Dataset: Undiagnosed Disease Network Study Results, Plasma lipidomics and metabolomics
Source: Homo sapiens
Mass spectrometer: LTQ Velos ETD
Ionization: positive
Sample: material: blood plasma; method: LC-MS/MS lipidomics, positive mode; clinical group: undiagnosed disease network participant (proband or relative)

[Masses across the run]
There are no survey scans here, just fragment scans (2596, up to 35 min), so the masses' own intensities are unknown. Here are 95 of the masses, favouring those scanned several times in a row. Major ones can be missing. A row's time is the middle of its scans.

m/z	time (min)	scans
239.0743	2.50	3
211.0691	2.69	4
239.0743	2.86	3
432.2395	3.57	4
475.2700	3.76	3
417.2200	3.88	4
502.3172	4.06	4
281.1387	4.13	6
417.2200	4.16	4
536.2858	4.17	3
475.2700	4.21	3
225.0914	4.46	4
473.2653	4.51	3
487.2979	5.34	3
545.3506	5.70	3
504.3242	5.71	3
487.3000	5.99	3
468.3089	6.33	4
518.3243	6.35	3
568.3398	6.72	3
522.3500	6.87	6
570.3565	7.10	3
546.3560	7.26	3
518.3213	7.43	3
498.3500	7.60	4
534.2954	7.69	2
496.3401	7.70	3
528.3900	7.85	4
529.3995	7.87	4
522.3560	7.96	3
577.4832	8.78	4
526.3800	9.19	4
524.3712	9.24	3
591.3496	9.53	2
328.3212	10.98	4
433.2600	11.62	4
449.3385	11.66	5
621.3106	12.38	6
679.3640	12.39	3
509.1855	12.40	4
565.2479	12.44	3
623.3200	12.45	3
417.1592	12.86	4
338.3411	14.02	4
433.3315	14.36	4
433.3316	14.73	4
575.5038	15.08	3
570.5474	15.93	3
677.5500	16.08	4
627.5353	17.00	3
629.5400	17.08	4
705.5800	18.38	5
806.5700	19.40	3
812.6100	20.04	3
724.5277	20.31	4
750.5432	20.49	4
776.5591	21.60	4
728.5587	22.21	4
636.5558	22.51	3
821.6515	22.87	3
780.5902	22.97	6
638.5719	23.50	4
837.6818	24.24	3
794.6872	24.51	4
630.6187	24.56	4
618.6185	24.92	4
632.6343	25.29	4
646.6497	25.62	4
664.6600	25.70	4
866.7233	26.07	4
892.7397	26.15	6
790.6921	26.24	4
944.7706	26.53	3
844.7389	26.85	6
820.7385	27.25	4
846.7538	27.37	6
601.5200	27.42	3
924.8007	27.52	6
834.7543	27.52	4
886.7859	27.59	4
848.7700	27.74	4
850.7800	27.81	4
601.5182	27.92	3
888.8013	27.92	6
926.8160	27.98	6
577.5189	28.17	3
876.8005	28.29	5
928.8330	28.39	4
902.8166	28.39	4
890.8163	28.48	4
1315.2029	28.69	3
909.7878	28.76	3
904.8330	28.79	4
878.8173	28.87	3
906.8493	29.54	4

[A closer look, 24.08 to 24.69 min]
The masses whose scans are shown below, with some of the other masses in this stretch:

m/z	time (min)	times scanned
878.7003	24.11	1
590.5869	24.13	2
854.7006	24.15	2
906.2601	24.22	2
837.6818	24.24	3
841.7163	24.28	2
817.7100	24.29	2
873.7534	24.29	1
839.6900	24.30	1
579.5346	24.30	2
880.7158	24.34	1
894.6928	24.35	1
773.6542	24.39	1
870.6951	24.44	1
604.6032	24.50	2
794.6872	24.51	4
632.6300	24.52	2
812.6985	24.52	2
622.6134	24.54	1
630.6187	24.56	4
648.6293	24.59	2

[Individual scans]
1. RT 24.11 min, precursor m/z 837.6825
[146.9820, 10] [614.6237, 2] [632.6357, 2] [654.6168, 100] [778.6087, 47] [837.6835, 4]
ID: Probably SM 42:1;O2, C47H95N2O6P, as [M+Na]+. Estimated probability 0.83.
Annotated peaks:
m/z 837.6835 C47H95N2NaO6P+ (precursor)
m/z 778.6087 C44H86NNaO6P+ loss of C3H9N
m/z 146.9820 C2H5NaO4P+

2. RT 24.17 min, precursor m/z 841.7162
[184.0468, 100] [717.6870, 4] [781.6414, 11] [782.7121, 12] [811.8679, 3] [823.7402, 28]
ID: Best ion formula, uncertain: C49H98N2O6P+. This scan alone may not settle the call.

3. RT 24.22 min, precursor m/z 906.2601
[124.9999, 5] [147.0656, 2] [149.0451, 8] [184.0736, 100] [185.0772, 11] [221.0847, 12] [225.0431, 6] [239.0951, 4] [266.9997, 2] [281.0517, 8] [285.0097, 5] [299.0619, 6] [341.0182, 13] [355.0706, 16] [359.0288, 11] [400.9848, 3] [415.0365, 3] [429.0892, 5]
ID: Likely siloxane background ion. Estimated probability 0.95.

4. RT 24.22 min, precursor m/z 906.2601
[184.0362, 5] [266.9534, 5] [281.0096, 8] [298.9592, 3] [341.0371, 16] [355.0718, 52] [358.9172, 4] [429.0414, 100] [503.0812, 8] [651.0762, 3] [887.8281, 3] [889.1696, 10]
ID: Likely siloxane background ion. This scan alone may not settle the call. Estimated probability 0.93.

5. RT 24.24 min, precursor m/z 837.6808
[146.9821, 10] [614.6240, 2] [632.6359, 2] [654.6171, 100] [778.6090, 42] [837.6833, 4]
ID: Probably SM 42:1;O2, C47H95N2O6P, as [M+Na]+. Estimated probability 0.83.
Annotated peaks:
m/z 837.6833 C47H95N2NaO6P+ (precursor)
m/z 778.6090 C44H86NNaO6P+ loss of C3H9N
m/z 146.9821 C2H5NaO4P+

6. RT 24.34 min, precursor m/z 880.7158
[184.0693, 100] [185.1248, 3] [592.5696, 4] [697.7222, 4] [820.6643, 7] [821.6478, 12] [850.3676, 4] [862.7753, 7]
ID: Best ion formula, uncertain: C52H99NO7P+. This scan alone may not settle the call.

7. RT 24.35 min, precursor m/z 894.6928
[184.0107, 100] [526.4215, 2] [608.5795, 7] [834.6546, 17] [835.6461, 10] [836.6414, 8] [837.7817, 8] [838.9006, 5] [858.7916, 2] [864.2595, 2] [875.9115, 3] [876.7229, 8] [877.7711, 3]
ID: Best ion formula, uncertain: C52H97NO8P+. This scan alone may not settle the call.

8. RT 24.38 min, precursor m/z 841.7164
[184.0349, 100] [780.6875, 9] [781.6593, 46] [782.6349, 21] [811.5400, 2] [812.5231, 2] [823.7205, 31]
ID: Best ion formula, uncertain: C49H98N2O6P+. This scan alone may not settle the call.

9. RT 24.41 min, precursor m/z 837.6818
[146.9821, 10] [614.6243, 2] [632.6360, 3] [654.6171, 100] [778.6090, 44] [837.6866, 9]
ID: Probably SM 42:1;O2, C47H95N2O6P, as [M+Na]+. Estimated probability 0.83.
Annotated peaks:
m/z 837.6866 C47H95N2NaO6P+ (precursor)
m/z 778.6090 C44H86NNaO6P+ loss of C3H9N
m/z 146.9821 C2H5NaO4P+

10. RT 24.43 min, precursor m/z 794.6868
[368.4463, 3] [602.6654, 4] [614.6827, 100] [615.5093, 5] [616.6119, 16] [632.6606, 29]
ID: Best ion formula, uncertain: C48H92NO7+. This scan alone may not settle the call.

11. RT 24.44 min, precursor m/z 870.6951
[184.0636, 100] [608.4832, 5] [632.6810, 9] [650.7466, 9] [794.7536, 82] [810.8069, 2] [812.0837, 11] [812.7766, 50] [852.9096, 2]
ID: Best ion formula, uncertain: C50H97NO8P+. This scan alone may not settle the call.

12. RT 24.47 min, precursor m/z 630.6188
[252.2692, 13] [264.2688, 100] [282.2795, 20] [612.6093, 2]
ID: Tentatively the lipid Cer 42:2;O2 (C42H81NO3, [M+H-H2O]+). Estimated probability 0.67.
Annotated peaks:
m/z 282.2795 C18H36NO+
m/z 264.2688 C18H34N+
m/z 252.2692 C17H34N+

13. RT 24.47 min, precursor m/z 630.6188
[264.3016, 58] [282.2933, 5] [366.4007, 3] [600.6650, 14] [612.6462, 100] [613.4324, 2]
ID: The ion is C42H80NO2+. This scan alone may not settle the call. Some main peaks are unassigned, so the spectrum may be mixed.

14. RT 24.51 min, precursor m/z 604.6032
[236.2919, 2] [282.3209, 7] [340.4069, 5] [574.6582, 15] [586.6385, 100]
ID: Likely inorganic or metal-containing ion. Estimated probability 0.80.

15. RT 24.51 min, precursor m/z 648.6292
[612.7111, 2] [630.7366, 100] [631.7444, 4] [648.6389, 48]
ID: Likely inorganic or metal-containing ion. Estimated probability 0.65.

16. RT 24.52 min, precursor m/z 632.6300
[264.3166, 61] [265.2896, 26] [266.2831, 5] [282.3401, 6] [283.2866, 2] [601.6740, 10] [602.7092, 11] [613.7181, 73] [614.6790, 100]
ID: Likely inorganic or metal-containing ion. This scan alone may not settle the call. Estimated probability 0.78.

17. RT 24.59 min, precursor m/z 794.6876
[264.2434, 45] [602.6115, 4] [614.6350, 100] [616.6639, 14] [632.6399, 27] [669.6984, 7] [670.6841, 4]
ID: Likely formula C48H93NO8 ([M+H-H2O]+, ion C48H92NO7+). This scan alone may not settle the call. Estimated probability 0.92.
Annotated peaks:
m/z 670.6841 C46H88NO+ loss of C2H4O6

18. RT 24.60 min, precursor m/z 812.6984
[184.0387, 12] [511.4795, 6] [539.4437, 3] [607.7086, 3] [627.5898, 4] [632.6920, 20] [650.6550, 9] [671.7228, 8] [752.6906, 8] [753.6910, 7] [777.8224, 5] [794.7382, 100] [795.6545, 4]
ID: The ion is C48H94NO8+. This scan alone may not settle the call. Some main peaks are unassigned, so the spectrum may be mixed.

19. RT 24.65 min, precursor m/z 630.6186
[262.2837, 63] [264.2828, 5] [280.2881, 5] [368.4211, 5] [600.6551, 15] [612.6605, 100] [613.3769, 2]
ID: The ion is C42H80NO2+. This scan alone may not settle the call. Some main peaks are unassigned, so the spectrum may be mixed.

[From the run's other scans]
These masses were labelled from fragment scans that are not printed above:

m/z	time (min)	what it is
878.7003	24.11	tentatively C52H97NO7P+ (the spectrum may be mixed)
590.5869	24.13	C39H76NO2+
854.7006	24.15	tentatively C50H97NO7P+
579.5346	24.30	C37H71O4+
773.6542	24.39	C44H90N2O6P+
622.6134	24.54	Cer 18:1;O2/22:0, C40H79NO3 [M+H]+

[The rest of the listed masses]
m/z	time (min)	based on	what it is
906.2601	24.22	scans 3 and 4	probably a siloxane background ion
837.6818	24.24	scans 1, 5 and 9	likely SM 42:1;O2, C47H95N2O6P [M+Na]+
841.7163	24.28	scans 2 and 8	tentatively C49H98N2O6P+
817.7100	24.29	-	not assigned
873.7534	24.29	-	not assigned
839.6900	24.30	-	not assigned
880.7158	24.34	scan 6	tentatively C52H99NO7P+
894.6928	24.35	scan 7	tentatively C52H97NO8P+
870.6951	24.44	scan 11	tentatively C50H97NO8P+
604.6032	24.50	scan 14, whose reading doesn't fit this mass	not assigned
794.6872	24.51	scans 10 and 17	probably C48H93NO8 [M+H-H2O]+
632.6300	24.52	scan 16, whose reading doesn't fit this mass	not assigned
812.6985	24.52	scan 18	probably C48H94NO8+ (the spectrum may be mixed)
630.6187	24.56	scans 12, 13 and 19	tentatively Cer 42:2;O2, C42H81NO3 [M+H-H2O]+
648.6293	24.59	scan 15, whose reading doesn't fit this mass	not assigned